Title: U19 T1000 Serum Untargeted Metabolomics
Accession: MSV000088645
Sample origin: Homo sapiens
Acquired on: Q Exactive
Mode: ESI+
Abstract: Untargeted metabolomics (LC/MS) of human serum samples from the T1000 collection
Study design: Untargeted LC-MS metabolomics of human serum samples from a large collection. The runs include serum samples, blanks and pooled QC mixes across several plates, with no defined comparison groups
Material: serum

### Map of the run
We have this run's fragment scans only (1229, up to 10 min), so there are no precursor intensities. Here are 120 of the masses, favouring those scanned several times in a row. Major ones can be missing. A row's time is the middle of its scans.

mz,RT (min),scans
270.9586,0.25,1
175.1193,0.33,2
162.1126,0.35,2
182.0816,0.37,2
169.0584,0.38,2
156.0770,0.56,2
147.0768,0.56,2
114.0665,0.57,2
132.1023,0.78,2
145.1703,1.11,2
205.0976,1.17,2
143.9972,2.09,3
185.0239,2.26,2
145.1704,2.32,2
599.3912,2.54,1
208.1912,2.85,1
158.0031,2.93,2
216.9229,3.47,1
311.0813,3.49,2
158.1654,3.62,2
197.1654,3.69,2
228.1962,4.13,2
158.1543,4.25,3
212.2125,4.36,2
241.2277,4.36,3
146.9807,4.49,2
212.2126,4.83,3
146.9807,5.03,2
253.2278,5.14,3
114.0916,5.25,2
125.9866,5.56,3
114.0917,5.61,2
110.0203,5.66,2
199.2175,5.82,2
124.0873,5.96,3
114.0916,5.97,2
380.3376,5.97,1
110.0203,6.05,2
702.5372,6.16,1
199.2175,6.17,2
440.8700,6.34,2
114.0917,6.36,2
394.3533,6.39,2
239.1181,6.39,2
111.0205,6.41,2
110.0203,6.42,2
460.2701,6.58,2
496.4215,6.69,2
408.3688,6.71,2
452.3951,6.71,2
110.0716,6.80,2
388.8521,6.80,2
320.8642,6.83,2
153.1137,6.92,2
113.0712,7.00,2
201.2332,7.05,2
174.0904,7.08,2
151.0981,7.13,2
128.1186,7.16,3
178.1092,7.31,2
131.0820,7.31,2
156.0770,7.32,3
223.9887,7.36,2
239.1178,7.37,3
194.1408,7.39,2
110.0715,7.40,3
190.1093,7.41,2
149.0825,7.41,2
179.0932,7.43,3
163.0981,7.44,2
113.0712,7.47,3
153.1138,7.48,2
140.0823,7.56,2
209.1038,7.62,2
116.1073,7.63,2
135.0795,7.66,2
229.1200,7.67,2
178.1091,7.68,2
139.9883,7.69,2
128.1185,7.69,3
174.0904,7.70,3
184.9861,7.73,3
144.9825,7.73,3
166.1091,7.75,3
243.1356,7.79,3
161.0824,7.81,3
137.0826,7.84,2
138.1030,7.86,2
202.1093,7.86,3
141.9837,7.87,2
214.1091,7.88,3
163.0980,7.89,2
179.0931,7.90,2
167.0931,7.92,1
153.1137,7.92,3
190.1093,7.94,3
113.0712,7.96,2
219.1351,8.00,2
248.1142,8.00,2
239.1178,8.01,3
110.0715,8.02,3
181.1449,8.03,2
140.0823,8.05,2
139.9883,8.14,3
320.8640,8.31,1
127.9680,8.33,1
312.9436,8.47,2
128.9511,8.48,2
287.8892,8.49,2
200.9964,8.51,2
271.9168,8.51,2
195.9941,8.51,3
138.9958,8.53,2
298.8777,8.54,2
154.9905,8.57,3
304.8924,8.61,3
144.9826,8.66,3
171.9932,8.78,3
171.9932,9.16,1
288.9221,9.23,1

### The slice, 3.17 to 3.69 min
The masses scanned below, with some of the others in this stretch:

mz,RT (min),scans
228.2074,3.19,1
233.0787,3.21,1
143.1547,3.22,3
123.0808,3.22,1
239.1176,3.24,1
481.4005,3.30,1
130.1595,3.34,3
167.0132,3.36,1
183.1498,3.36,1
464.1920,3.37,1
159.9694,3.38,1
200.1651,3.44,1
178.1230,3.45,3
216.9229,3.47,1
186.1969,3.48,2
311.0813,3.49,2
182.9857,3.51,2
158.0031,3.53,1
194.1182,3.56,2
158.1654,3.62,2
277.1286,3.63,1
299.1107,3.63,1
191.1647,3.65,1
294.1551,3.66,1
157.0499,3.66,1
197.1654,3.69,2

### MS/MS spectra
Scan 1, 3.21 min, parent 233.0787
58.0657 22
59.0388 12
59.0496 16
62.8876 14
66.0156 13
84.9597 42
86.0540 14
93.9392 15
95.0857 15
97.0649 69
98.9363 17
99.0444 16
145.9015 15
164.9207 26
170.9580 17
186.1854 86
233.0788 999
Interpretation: Composition C11H14NaO4+; not identified further. This scan alone may not settle the call.

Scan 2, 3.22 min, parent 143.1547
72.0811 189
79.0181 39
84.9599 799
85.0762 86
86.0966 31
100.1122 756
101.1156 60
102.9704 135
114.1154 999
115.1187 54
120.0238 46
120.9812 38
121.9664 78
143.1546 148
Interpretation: Likely formula C8H18N2 ([M+H]+, ion C8H19N2+). (p = 0.75).
Assigned peaks: 72.0811: C4H10N+ loss of C4H9N; 85.0762: C4H9N2+ loss of C4H10; 100.1122: C6H14N+ loss of C2H5N; 143.1546: precursor

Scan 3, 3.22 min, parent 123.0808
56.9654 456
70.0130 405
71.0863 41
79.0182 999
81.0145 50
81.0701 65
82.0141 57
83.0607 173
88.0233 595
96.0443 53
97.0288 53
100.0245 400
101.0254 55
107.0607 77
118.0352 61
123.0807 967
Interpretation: Likely formula C8H10O ([M+H]+, ion C8H11O+).

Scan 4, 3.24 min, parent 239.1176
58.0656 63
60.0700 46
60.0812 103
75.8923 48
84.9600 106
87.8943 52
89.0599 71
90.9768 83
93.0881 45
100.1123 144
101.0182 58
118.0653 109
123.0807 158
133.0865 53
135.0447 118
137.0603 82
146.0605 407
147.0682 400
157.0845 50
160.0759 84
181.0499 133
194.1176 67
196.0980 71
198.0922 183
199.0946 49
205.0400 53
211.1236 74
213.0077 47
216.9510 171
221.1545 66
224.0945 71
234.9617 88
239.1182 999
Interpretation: Tentative composition C15H15N2O+. This scan alone may not settle the call.

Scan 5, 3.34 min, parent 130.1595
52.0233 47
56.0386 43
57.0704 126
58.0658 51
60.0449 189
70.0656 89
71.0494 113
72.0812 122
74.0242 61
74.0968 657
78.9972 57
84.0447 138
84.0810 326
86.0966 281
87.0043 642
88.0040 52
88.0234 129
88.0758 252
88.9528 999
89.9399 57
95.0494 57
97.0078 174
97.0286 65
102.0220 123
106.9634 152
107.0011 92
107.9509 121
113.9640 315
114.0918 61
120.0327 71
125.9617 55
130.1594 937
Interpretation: Composition C8H20N+; not identified further. This scan alone may not settle the call. Some main peaks are unassigned, so the spectrum may be mixed.

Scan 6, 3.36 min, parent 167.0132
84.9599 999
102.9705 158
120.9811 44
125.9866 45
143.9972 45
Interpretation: Likely inorganic or metal-containing ion. (p = 0.80)

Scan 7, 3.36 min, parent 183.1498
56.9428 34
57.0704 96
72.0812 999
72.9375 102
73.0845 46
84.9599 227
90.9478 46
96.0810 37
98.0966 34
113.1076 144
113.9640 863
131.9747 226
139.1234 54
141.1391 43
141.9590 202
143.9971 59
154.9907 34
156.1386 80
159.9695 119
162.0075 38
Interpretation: Composition C10H19N2O+; not identified further. This scan alone may not settle the call. Some main peaks are unassigned, so the spectrum may be mixed.

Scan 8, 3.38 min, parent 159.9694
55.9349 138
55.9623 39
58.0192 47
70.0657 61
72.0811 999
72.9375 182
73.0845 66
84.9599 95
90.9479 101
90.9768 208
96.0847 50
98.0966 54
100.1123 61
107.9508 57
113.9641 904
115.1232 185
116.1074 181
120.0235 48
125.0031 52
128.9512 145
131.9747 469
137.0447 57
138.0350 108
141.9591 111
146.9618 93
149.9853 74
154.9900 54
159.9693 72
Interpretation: Likely inorganic or metal-containing ion. (p = 0.80)

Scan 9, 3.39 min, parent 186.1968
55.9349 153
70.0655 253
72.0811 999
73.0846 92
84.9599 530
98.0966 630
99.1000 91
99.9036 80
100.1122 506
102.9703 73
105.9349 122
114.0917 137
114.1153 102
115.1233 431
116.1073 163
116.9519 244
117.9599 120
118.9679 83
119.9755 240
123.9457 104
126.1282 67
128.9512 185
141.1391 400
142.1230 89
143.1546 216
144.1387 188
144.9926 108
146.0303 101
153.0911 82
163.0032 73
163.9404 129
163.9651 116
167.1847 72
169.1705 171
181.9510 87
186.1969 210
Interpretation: Likely formula C10H23N3 ([M+H]+, ion C10H24N3+). (p = 0.81).
Assigned peaks: 70.0655: C4H8N+ loss of C6H16N2; 72.0811: C4H10N+ loss of C6H14N2; 98.0966: C6H12N+ loss of C4H12N2; 100.1122: C6H14N+ loss of C4H10N2; 115.1233: C6H15N2+ loss of C4H9N; 126.1282: C8H16N+ loss of C2H8N2; 141.1391: C8H17N2+ loss of C2H7N; 143.1546: C8H19N2+ loss of C2H5N; 169.1705: C10H21N2+ loss of NH3; 186.1969: precursor

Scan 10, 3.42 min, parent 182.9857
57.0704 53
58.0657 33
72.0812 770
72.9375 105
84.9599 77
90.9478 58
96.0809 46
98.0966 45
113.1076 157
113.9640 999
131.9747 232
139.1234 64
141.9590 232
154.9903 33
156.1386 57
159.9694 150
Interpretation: Reads as iron adduct ion (FeC5H7N2O2+). (p = 0.82)

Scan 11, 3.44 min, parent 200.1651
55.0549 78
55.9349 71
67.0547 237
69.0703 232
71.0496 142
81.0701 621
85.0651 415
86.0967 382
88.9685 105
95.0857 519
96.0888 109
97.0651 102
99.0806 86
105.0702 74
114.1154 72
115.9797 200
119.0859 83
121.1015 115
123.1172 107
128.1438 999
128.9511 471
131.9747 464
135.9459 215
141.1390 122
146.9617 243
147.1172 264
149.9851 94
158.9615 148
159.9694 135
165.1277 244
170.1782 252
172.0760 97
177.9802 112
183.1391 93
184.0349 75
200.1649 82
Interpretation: Composition C11H22NO2+; not identified further. This scan alone may not settle the call. (p = 0.94).
Assigned peaks: 55.0549: C4H7+ loss of C7H15NO2; 67.0547: C5H7+ loss of C6H15NO2; 69.0703: C5H9+ loss of C6H13NO2; 71.0496: C4H7O+ loss of C7H15NO; 81.0701: C6H9+ loss of C5H13NO2; 85.0651: C5H9O+ loss of C6H13NO; 95.0857: C7H11+ loss of C4H11NO2; 97.0651: C6H9O+ loss of C5H13NO; 99.0806: C6H11O+ loss of C5H11NO; 105.0702: C8H9+; 119.0859: C9H11+; 121.1015: C9H13+; 123.1172: C9H15+ loss of C2H7NO2; 147.1172: C11H15+ loss of 2 H2O + NH3; 165.1277: C11H17O+ loss of H2O + NH3; 183.1391: C11H19O2+ loss of NH3; 200.1649: precursor

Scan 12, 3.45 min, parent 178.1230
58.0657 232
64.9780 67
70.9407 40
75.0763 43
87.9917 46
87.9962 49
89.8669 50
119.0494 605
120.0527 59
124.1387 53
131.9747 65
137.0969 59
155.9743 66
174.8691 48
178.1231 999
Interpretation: Composition C11H16NO+; not identified further. This scan alone may not settle the call. (p = 0.98).
Assigned peaks: 58.0657: C3H8N+ loss of C8H8O; 119.0494: C8H7O+ loss of C3H9N; 137.0969: C9H13O+ loss of C2H3N; 178.1231: precursor

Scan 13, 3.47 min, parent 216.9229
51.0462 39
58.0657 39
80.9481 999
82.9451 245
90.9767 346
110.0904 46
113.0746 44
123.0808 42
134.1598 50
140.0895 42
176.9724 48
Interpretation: Reads as salt cluster ion (C2O2ClF3Na3+). (p = 0.97)

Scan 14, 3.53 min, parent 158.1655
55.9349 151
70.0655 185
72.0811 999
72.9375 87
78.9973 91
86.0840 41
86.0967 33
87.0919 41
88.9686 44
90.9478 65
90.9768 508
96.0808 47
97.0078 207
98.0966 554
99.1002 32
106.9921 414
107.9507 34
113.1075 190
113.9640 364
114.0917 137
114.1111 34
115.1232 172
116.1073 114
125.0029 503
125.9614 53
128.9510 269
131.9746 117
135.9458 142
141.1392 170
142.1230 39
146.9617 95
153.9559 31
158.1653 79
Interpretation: Likely formula C8H19N3 ([M+H]+, ion C8H20N3+). Some main peaks are unassigned, so the spectrum may be mixed.

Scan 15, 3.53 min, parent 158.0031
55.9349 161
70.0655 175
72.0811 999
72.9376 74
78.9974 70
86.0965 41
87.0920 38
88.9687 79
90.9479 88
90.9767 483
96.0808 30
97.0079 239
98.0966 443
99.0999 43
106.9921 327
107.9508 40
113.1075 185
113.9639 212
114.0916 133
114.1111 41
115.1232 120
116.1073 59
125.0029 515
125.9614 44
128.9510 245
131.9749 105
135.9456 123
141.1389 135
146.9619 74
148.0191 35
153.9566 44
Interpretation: Not annotated.

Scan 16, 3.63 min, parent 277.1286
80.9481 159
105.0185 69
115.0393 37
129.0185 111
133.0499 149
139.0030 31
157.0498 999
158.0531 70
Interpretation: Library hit: Triethyl citrate; C12H20O7; [M+H]+; CCOC(=O)CC(O)(CC(=O)OCC)C(=O)OCC. Compound class: Carboxylic acids and derivatives.
Assigned peaks: 105.0185: C3H5O4+ loss of C9H16O3; 115.0393: C5H7O3+ loss of C7H14O4; 129.0185: C5H5O4+ loss of C7H16O3; 133.0499: C5H9O4+ loss of C7H12O3; 157.0498: C7H9O4+ loss of C5H12O3

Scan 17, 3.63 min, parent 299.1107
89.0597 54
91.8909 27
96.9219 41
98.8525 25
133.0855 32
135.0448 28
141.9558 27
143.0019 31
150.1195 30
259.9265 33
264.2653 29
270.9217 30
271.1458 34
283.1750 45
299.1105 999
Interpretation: Comes out with scan 16, and together they fit one molecule, C12H20O7, as [M+H]+ there and [M+Na]+ here. That would make the ion C12H20NaO7+.

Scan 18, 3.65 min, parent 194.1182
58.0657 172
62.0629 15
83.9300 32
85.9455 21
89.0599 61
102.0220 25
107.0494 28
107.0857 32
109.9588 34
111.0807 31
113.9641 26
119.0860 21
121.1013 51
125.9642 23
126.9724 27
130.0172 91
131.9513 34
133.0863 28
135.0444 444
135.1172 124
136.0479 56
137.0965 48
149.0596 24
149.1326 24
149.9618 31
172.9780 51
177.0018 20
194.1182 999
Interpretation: Tentative composition C11H16NO2+. (p = 0.62).
Structure candidates, most likely first: (3-carboxyphenyl)methyl-trimethylazanium, C[N+](C)(C)Cc1cccc(C(=O)O)c1 as [M]+: 34%; (4-carboxyphenyl)methyl-trimethylazanium, C[N+](C)(C)Cc1ccc(C(=O)O)cc1 as [M]+: 12%; 1,3-Benzodioxolylbutanamine, CCC(N)Cc1ccc2c(c1)OCO2 as [M+H]+: 5%; something else: 49%
Assigned peaks: 58.0657: C3H8N+ loss of C8H8O2; 107.0494: C7H7O+ loss of C4H9NO; 107.0857: C8H11+ loss of C3H5NO2; 111.0807: C7H11O+ loss of C4H5NO; 119.0860: C9H11+ loss of C2H5NO2; 121.1013: C9H13+ loss of C2H3NO2; 135.0444: C8H7O2+ loss of C3H9N; 135.1172: C10H15+ loss of CHNO2; 137.0965: C9H13O+ loss of C2H3NO; 149.0596: C9H9O2+ loss of C2H7N; 194.1182: precursor

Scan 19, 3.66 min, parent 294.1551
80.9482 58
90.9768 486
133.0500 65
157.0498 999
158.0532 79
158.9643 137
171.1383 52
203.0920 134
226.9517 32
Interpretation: Comes out with scan 16, and the two masses fit one molecule, C12H20O7, as [M+H]+ there and [M+NH4]+ here. Likely Triethyl citrate, CCOC(=O)CC(O)(CC(=O)OCC)C(=O)OCC (C12H20O7, [M+NH4]+). (p = 0.89). Class: Carboxylic acids and derivatives.
Structure candidates for C12H20O7 [M+NH4]+, most likely first: Triethyl citrate, CCOC(=O)CC(O)(CC(=O)OCC)C(=O)OCC: 89%; something else: 11%
Assigned peaks: 133.0500: C5H9O4+ loss of C7H15NO3; 157.0498: C7H9O4+; 171.1383: C10H19O2+ loss of C2H5NO5; 203.0920: C9H15O5+ loss of C3H9NO2

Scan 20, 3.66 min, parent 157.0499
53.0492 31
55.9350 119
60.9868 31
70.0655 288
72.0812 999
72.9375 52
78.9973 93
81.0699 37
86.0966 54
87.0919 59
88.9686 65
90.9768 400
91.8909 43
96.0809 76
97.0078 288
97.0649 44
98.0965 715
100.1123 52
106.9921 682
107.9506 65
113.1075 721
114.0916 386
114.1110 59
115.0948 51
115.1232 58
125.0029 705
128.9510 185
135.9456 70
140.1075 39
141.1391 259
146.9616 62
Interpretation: Unassigned.

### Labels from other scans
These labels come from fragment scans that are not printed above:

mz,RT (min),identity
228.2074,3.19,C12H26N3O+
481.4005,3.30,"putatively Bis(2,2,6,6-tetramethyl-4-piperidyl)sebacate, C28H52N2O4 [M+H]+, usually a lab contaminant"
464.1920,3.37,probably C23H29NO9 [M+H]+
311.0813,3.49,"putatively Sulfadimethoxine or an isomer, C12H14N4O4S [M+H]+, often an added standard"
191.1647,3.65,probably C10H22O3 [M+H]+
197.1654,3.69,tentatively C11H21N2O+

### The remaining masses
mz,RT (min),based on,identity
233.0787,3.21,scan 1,probably C11H14NaO4+
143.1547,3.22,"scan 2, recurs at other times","probably C8H18N2 [M+H]+ (perhaps background, or a peak's tail)"
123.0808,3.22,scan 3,probably C8H10O [M+H]+
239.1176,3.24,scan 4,tentatively C15H15N2O+
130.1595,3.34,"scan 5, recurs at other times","probably C8H20N+ (the spectrum may be mixed) (perhaps background, or a peak's tail)"
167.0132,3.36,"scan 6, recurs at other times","probably an inorganic or metal-containing ion (perhaps background, or a peak's tail)"
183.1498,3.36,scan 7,probably C10H19N2O+ (the spectrum may be mixed)
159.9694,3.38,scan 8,probably an inorganic or metal-containing ion
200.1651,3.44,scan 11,probably C11H22NO2+
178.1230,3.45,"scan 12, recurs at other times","probably C11H16NO+ (perhaps background, or a peak's tail)"
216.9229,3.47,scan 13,probably a salt cluster ion
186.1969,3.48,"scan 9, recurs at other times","probably C10H23N3 [M+H]+ (perhaps background, or a peak's tail)"
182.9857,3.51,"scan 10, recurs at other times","probably an iron adduct ion (perhaps background, or a peak's tail)"
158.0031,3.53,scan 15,unassigned
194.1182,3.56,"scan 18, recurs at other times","tentatively C11H16NO2+ (perhaps background, or a peak's tail)"
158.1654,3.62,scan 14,probably C8H19N3 [M+H]+ (the spectrum may be mixed)
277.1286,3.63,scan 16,"putatively Triethyl citrate, C12H20O7 [M+H]+, usually a lab contaminant"
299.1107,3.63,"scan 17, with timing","probably [M+Na]+ of the molecule that gives 277.1286 (putatively Triethyl citrate), usually a lab contaminant"
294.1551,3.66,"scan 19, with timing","probably [M+NH4]+ of the molecule that gives 277.1286 (putatively Triethyl citrate), usually a lab contaminant"
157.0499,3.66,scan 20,unassigned

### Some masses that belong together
- At 3.63 min, 3 masses probably come from one molecule, putatively Triethyl citrate (C12H20O7), usually a lab contaminant: 277.1286 [M+H]+, 299.1107 [M+Na]+ and 294.1551 [M+NH4]+.